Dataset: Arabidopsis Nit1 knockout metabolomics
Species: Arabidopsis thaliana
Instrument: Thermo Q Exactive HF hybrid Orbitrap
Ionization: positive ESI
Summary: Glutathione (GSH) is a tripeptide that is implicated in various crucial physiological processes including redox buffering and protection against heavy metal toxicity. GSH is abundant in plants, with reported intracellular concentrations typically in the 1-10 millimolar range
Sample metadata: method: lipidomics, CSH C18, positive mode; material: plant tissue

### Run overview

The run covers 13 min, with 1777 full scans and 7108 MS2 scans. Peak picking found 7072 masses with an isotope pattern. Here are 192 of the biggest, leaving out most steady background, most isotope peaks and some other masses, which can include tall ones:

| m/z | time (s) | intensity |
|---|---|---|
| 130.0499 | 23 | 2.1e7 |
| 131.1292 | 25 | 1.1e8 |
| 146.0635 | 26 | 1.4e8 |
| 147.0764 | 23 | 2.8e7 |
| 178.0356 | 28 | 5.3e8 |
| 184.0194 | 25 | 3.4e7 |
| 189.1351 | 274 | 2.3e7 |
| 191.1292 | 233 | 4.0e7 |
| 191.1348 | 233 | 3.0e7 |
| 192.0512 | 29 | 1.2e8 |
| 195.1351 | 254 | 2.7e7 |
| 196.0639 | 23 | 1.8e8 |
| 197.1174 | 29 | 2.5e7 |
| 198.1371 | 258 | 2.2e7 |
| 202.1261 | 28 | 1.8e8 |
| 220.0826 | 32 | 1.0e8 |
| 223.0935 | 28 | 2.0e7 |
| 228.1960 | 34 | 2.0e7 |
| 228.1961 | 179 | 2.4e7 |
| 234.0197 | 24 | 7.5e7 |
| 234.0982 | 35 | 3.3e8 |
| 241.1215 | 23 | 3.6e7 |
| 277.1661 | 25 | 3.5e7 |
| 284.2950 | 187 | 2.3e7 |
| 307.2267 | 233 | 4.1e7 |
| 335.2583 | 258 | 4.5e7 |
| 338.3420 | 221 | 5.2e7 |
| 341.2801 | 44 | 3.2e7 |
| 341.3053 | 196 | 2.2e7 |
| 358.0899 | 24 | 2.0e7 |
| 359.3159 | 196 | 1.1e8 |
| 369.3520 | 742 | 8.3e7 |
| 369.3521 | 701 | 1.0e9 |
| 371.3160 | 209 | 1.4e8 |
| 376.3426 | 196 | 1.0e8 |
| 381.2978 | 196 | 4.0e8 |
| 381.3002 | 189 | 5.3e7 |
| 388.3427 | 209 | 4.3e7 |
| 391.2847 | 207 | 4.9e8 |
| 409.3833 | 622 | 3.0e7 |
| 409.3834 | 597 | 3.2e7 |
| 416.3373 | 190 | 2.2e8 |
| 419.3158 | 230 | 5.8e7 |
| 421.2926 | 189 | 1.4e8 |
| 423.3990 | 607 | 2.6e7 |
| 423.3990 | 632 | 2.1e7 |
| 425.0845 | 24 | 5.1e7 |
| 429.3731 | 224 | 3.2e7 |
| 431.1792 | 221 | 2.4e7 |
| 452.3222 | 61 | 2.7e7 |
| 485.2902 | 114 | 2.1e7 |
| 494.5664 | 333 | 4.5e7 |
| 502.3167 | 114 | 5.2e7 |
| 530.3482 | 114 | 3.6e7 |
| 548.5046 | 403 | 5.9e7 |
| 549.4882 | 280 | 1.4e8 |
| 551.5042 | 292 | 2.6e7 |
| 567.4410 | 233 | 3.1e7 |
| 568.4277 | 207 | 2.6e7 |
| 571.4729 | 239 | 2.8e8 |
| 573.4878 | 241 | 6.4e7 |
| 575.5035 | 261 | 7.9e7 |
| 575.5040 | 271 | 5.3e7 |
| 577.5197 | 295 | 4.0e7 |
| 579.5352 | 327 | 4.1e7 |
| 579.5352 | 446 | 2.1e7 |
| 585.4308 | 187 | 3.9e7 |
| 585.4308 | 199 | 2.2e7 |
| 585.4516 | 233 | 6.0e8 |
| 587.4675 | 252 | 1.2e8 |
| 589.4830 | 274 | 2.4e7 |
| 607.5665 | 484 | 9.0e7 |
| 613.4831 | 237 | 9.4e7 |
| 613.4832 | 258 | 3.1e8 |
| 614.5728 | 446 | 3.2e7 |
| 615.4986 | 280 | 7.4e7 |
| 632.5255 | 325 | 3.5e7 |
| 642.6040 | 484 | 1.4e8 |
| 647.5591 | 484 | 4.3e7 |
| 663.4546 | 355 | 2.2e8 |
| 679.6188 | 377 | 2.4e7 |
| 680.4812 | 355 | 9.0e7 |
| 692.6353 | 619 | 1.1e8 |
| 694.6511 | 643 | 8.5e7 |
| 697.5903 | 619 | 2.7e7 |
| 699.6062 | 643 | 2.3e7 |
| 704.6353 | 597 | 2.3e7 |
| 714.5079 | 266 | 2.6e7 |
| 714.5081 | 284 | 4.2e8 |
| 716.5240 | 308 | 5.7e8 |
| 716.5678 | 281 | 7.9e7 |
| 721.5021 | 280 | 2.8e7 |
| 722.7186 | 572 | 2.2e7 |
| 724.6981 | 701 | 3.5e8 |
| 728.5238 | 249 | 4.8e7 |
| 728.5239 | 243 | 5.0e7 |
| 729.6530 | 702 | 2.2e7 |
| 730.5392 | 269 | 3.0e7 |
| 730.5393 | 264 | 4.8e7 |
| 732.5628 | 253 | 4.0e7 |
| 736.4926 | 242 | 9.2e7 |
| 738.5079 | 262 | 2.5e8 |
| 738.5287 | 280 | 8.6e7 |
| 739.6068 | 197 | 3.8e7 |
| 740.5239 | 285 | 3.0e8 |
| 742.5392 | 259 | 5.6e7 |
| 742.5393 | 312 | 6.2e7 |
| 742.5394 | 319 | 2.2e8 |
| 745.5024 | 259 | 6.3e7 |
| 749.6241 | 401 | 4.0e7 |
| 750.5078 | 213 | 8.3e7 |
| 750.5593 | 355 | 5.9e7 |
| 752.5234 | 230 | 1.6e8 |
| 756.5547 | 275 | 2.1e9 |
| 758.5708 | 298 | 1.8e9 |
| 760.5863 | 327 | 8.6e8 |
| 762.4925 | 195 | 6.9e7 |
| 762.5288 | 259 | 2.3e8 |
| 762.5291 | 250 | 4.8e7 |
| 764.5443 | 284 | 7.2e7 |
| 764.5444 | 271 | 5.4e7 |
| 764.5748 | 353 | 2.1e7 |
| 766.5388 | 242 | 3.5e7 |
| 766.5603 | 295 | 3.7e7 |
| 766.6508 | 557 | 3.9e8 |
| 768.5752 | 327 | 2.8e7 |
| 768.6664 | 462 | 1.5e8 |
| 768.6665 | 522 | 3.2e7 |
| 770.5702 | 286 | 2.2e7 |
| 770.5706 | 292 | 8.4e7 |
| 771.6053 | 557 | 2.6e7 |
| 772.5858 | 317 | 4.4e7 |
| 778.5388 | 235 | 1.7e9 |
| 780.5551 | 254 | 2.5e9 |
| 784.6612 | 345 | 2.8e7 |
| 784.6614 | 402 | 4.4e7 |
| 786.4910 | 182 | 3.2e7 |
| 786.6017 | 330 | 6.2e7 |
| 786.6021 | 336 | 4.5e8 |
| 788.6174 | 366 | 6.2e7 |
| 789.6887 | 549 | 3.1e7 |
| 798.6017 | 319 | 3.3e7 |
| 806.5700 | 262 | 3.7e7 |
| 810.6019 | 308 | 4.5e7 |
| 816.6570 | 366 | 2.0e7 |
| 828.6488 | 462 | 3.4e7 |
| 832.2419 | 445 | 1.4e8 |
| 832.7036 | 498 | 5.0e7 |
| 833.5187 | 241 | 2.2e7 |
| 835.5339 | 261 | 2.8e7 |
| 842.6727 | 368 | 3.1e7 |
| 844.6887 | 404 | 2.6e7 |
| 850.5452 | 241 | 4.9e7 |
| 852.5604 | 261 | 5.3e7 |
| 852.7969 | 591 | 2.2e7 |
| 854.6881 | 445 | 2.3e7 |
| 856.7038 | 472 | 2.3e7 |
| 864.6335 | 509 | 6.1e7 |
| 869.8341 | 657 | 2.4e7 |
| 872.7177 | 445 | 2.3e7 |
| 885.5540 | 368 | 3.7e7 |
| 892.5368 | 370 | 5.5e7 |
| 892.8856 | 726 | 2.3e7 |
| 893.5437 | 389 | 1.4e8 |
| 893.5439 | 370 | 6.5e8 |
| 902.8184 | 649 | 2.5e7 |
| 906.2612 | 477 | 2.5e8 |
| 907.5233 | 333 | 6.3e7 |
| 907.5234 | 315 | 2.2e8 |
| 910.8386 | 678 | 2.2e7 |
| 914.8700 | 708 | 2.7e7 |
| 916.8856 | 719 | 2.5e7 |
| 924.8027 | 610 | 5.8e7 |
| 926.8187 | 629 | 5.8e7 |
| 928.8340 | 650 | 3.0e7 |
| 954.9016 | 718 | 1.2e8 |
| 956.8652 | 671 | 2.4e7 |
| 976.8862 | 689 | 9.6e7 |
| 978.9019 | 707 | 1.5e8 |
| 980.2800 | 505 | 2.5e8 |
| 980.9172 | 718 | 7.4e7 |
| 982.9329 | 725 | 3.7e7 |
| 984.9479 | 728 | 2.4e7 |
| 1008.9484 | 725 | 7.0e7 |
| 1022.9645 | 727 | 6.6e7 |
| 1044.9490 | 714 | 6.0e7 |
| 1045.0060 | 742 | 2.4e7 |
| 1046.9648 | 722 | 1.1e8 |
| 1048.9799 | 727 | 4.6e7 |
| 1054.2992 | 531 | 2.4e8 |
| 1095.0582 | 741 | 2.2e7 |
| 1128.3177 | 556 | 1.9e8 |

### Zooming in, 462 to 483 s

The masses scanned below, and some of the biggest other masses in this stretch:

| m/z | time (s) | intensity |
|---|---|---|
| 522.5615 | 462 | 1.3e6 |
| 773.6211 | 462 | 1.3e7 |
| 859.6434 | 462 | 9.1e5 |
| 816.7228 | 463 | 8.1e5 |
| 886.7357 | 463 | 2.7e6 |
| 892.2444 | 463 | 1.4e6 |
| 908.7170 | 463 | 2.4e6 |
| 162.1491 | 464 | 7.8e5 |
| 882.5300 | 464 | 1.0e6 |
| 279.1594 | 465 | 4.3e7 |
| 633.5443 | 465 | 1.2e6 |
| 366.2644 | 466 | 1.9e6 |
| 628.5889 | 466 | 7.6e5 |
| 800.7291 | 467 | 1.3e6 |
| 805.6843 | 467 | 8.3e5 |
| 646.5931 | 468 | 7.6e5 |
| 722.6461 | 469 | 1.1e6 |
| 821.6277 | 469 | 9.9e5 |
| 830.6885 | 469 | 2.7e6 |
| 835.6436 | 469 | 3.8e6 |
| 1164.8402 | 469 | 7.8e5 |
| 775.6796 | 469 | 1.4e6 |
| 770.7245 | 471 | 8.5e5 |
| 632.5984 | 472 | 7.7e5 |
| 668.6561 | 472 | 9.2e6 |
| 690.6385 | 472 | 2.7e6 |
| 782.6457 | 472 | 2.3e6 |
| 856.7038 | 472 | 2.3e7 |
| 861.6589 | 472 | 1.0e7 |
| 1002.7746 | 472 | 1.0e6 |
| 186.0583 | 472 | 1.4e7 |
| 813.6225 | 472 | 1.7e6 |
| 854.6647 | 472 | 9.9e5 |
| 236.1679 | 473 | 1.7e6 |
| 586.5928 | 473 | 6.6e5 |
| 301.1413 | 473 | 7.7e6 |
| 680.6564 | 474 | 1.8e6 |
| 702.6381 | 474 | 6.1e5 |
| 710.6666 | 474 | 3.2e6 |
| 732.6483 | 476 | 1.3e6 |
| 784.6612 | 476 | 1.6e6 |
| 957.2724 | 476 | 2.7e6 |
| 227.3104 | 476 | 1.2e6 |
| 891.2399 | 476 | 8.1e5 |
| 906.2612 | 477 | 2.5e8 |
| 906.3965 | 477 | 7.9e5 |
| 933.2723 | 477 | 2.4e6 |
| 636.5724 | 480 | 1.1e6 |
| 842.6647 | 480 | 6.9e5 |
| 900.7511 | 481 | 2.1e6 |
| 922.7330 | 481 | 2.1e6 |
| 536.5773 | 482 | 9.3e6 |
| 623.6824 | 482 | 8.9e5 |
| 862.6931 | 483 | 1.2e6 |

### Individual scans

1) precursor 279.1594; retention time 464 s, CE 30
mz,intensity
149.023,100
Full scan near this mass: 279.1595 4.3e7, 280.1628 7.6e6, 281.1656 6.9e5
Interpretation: Tentatively Dibutyl phthalate, CCCCOC(=O)c1ccccc1C(=O)OCCCC or a related isomer (C16H22O4, [M+H]+). Likely class: Benzene and substituted derivatives.
Structure candidates for C16H22O4 [M+H]+, most likely first:
Dibutyl phthalate, CCCCOC(=O)c1ccccc1C(=O)OCCCC 44%
Diisobutyl phthalate, CC(C)COC(=O)c1ccccc1C(=O)OCC(C)C 7%
Octyl hydrogen phthalate, CCCCCCCCOC(=O)c1ccccc1C(=O)O 5%
other 44%

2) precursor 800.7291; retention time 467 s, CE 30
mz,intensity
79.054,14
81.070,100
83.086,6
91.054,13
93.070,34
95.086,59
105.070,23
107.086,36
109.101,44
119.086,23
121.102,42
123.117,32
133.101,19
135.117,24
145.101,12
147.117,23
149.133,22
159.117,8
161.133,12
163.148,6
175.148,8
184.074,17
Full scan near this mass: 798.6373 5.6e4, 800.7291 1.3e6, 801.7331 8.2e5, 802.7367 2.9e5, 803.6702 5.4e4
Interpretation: Ion formula probably C55H94NO2+.

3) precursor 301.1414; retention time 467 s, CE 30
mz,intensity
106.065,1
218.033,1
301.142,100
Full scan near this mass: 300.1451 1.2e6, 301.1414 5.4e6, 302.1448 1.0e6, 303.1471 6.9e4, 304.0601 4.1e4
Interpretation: Ion formula C16H22NaO4+; adduct and structure open. This ion alone may not settle the call.

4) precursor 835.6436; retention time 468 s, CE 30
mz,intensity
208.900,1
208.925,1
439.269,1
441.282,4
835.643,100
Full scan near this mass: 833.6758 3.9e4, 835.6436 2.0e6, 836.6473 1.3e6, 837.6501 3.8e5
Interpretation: Tentatively 16:0-Glc-Stigmasterol, CCCCCCCCCCCCCCCC(=O)OCC1OC(OC2CCC3(C)C(=CCC4C3CCC3(C)C(C(C)C=CC(CC)C(C)C)CCC43)C2)C(O)C(O)C1O or a related isomer (C51H88O7, [M+Na]+).

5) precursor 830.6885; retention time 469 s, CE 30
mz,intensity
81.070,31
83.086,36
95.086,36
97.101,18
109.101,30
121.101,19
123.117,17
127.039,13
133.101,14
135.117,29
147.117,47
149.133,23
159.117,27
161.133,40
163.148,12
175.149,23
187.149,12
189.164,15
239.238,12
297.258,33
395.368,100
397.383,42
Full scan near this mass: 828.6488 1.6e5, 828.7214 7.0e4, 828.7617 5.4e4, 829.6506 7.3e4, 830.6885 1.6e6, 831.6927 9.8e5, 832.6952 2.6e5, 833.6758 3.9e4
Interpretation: Appears at about the same time as scan 4, and the two masses fit one molecule, C51H88O7, as [M+Na]+ there and [M+NH4]+ here. Tentatively 16:0-Glc-Stigmasterol, CCCCCCCCCCCCCCCC(=O)OCC1OC(OC2CCC3(C)C(=CCC4C3CCC3(C)C(C(C)C=CC(CC)C(C)C)CCC43)C2)C(O)C(O)C1O or a related isomer (C51H88O7, [M+NH4]+). Likely class: Steroids and steroid derivatives.

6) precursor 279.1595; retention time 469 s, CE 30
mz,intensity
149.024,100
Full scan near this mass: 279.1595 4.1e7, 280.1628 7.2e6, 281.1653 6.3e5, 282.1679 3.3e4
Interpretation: Tentatively Dibutyl phthalate, CCCCOC(=O)c1ccccc1C(=O)OCCCC or a related isomer (C16H22O4, [M+H]+). Likely class: Benzene and substituted derivatives.
Structure candidates for C16H22O4 [M+H]+, most likely first:
Dibutyl phthalate, CCCCOC(=O)c1ccccc1C(=O)OCCCC 44%
Diisobutyl phthalate, CC(C)COC(=O)c1ccccc1C(=O)OCC(C)C 5%
Octyl hydrogen phthalate, CCCCCCCCOC(=O)c1ccccc1C(=O)O 5%
other 46%

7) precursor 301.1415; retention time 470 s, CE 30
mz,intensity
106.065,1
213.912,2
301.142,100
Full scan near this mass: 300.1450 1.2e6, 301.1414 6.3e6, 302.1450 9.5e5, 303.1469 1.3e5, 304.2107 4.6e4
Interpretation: Ion formula probably C16H22NaO4+. A better scan would help confirm this.

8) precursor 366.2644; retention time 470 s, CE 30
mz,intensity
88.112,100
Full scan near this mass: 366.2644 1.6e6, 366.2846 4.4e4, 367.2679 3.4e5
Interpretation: Ion formula probably C21H36NO4+.

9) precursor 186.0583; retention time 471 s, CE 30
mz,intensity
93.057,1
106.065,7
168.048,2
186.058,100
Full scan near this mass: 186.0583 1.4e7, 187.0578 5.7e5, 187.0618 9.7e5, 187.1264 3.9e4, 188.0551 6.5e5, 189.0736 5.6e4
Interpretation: Ion formula probably C8H12NO2S+. This spectrum alone may not be enough to confirm it.

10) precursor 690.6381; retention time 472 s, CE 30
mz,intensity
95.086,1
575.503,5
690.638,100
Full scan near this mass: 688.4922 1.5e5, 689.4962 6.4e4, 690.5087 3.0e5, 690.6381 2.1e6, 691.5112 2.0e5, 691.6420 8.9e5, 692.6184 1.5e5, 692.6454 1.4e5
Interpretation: Tentatively the lipid Cer 42:0;O3 (C42H85NO4, [M+Na]+). This ion alone may not settle the call.

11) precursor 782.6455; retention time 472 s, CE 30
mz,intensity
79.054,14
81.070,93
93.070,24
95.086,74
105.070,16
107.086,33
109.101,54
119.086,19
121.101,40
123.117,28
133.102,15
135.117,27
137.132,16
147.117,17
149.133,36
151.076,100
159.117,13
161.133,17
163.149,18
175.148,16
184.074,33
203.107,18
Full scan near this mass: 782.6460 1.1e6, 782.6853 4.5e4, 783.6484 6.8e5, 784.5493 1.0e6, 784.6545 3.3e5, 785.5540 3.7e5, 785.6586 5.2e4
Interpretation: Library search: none. Formula: undetermined. By mass alone: 151.076 C9H11O2+, 149.133 C11H17+, 109.101 C8H13+, 95.086 C7H11+, 81.070 C6H9+.

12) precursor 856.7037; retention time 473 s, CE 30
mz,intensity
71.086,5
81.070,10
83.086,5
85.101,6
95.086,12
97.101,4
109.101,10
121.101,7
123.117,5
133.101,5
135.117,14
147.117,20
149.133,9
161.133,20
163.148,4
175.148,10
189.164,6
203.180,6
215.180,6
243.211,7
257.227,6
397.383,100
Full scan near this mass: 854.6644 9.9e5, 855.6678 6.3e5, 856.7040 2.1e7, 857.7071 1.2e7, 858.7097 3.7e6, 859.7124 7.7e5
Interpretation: Assigned product ions: 397.383 C29H49+, 147.117 C11H15+. Tentatively CCCCCCC=CCC=CCCCCCCC(=O)OCC1OC(OC2CCC3(C)C(=CCC4C3CCC3(C)C(C(C)CCC(CC)C(C)C)CCC43)C2)C(O)C(O)C1O or a related isomer (C53H90O7, [M+NH4]+). Likely class: Steroids and steroid derivatives.
Structure candidates for C53H90O7 [M+NH4]+, most likely first:
CCCCCCC=CCC=CCCCCCCC(=O)OCC1OC(OC2CCC3(C)C(=CCC4C3CCC3(C)C(C(C)CCC(CC)C(C)C)CCC43)C2)C(O)C(O)C1O 21%
CCCCCC=CCC=CCCCCCCCC(=O)OC1C(O)C(CO)OC(OC2CCC3(C)C(=CCC4C3CCC3(C)C(C(C)CCC(CC)C(C)C)CCC43)C2)C1O 5%
other 74%

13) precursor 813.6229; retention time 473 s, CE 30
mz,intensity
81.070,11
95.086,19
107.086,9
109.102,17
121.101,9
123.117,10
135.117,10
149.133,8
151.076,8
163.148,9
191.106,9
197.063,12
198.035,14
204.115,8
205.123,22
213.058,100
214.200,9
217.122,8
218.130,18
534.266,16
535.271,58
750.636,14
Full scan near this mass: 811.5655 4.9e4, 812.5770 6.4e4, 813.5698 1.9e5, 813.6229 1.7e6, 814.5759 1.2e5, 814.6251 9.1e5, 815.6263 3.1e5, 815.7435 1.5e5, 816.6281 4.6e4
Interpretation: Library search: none. Formula: undetermined. By mass alone: 135.117 C10H15+, 123.117 C9H15+, 109.102 C8H13+, 95.086 C7H11+, 81.070 C6H9+.

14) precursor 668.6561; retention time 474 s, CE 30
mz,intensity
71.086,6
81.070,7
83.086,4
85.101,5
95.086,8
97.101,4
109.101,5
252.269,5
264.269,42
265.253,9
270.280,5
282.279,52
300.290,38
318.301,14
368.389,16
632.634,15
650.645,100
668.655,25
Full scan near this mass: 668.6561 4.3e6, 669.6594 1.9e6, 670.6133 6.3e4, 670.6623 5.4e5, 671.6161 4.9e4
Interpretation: Elutes with scan 10, and the two masses fit one molecule, C42H85NO4, as [M+Na]+ there and [M+H]+ here. Probably Cer 42:0;O3, C42H85NO4, as [M+H]+.

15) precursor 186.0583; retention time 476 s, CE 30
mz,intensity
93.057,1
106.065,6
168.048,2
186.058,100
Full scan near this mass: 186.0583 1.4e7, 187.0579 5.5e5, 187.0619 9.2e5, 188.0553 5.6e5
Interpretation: Ion formula probably C8H12NO2S+. This spectrum alone may not be enough to confirm it.

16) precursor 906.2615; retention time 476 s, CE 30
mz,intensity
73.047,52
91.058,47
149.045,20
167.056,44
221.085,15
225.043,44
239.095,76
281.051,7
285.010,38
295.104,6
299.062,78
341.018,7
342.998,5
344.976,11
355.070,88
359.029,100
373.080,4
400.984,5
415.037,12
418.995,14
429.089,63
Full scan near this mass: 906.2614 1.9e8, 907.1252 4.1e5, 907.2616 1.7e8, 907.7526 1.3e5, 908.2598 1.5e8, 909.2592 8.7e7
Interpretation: Likely siloxane background ion.

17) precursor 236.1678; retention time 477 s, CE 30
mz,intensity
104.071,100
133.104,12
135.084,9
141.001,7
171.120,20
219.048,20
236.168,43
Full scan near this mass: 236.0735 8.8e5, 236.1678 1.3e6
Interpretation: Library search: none. Formula candidates: C11H26NO2S+ 0.65. By mass alone: 104.071 C4H10NO2+.

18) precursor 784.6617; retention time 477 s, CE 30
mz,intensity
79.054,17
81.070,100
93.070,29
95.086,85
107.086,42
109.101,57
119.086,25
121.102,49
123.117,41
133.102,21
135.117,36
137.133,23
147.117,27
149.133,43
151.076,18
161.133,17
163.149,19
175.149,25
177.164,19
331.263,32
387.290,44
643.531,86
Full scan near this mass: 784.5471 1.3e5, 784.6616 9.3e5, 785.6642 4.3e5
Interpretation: Ion formula probably C53H86NO3+.

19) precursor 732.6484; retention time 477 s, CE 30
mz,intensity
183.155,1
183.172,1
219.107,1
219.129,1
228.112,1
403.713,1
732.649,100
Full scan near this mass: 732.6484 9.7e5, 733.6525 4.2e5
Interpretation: Ion formula C44H87NNaO5+; adduct and structure open. This ion alone may not settle the call.

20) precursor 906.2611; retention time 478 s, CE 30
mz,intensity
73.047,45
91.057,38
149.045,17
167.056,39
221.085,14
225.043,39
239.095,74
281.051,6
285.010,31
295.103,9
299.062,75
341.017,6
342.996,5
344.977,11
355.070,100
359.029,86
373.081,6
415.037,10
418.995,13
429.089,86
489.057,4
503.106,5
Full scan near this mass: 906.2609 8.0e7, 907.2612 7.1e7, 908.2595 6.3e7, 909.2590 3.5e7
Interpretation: Likely siloxane background ion.

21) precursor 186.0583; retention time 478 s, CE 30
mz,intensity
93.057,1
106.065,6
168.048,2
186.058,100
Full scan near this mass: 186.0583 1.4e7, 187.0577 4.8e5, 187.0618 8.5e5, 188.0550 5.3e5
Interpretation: Ion formula probably C8H12NO2S+. This spectrum alone may not be enough to confirm it.

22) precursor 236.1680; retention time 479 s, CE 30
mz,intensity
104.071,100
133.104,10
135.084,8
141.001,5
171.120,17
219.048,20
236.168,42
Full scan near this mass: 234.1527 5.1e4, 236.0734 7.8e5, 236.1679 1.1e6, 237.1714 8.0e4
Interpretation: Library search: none. Formula candidates: C11H26NO2S+ 0.82. If right, neutral C11H25NO2S, [M+H]+. By mass alone: 104.071 C4H10NO2+.

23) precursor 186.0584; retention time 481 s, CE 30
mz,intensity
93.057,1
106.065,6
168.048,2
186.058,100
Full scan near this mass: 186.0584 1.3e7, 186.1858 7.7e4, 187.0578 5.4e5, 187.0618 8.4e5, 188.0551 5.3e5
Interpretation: Ion formula probably C8H12NO2S+. This spectrum alone may not be enough to confirm it.

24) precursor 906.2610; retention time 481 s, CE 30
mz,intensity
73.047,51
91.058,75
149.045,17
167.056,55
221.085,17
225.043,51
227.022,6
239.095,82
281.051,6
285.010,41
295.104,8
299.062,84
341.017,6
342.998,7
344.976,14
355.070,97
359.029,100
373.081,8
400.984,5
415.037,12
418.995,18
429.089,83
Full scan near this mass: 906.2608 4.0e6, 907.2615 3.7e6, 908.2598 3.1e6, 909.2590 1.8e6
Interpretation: Likely siloxane background ion.

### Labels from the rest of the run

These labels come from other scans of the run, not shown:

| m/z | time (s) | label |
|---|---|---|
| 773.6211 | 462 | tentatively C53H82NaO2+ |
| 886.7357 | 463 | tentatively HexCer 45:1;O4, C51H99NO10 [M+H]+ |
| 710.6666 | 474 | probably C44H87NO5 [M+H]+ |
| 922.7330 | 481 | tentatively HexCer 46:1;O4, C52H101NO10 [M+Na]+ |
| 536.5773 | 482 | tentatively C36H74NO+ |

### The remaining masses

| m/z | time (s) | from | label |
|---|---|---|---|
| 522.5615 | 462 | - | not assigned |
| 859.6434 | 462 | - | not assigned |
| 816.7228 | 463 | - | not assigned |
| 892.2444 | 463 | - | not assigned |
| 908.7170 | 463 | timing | probably [M+Na]+ of the molecule that gives 886.7357 (tentatively HexCer 45:1;O4) |
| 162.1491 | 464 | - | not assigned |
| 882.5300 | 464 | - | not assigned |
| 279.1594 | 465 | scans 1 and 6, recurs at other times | tentatively Dibutyl phthalate or an isomer, C16H22O4 [M+H]+, usually a lab contaminant (perhaps background, or a peak's tail) |
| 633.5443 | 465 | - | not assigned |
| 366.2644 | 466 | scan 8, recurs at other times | tentatively C21H36NO4+ (perhaps background, or a peak's tail) |
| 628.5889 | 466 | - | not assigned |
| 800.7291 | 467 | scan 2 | tentatively C55H94NO2+ |
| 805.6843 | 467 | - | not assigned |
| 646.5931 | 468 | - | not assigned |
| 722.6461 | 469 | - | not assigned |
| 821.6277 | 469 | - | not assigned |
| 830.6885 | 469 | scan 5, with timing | probably [M+NH4]+ of the molecule that gives 835.6436 (tentatively 16:0-Glc-Stigmasterol or an isomer) |
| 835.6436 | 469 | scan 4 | tentatively 16:0-Glc-Stigmasterol or an isomer, C51H88O7 [M+Na]+ |
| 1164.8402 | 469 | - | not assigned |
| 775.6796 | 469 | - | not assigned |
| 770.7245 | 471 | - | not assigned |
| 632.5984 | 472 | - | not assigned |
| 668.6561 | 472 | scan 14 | likely Cer 42:0;O3, C42H85NO4 [M+H]+ |
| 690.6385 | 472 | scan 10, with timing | probably [M+Na]+ of the molecule that gives 668.6561 (likely Cer 42:0;O3) |
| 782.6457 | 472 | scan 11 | not assigned |
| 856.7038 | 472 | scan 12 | tentatively CCCCCCC=CCC=CCCCCCCC(=O)OCC1OC(OC2CCC3(C)C(=CCC4C3CCC3(C)C(C(C)CCC(CC)C(C)C)CCC43)C2)C(O)C(O)C1O or an isomer, C53H90O7 [M+NH4]+ |
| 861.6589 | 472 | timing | probably [M+Na]+ of the molecule that gives 856.7038 (C53H90O7) |
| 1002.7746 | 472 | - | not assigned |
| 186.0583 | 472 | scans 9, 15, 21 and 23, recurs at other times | tentatively C8H12NO2S+ (perhaps background, or a peak's tail) |
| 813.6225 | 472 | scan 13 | not assigned |
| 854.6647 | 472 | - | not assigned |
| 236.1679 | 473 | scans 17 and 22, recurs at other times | not assigned (perhaps background, or a peak's tail) |
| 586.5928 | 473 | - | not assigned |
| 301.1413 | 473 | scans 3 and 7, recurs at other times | probably C16H22NaO4+ (perhaps background, or a peak's tail) |
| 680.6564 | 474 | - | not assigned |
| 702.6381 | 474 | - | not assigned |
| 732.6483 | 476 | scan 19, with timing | probably [M+Na]+ of the molecule that gives 710.6666 (C44H87NO5) |
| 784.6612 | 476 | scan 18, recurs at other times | tentatively C53H86NO3+ (perhaps background, or a peak's tail) |
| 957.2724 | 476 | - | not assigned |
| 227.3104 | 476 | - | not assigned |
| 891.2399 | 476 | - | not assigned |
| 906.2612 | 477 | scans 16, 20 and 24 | probably a siloxane background ion |
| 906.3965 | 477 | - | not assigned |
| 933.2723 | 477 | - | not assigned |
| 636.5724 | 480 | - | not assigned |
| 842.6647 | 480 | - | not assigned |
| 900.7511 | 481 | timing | probably [M+H]+ of the molecule that gives 922.7330 (tentatively HexCer 46:1;O4) |
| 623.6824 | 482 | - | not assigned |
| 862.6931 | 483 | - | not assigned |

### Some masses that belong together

- At 463 s, 2 masses probably come from one molecule, tentatively HexCer 45:1;O4 (C51H99NO10): 886.7357 [M+H]+ and 908.7170 [M+Na]+.
- At 469 s, 2 masses probably come from one molecule, tentatively 16:0-Glc-Stigmasterol or an isomer (C51H88O7): 835.6436 [M+Na]+ and 830.6885 [M+NH4]+.
- At 472 s, 2 masses probably come from one molecule, likely Cer 42:0;O3 (C42H85NO4): 668.6561 [M+H]+ and 690.6385 [M+Na]+.
- At 472 s, 2 masses probably come from one molecule, tentatively CCCCCCC=CCC=CCCCCCCC(=O)OCC1OC(OC2CCC3(C)C(=CCC4C3CCC3(C)C(C(C)CCC(CC)C(C)C)CCC43)C2)C(O)C(O)C1O or an isomer (C53H90O7): 856.7038 [M+NH4]+ and 861.6589 [M+Na]+.
- At 474 s, 2 masses probably come from one molecule, C44H87NO5: 710.6666 [M+H]+ and 732.6483 [M+Na]+.
- At 481 s, 2 masses probably come from one molecule, tentatively HexCer 46:1;O4 (C52H101NO10): 922.7330 [M+Na]+ and 900.7511 [M+H]+.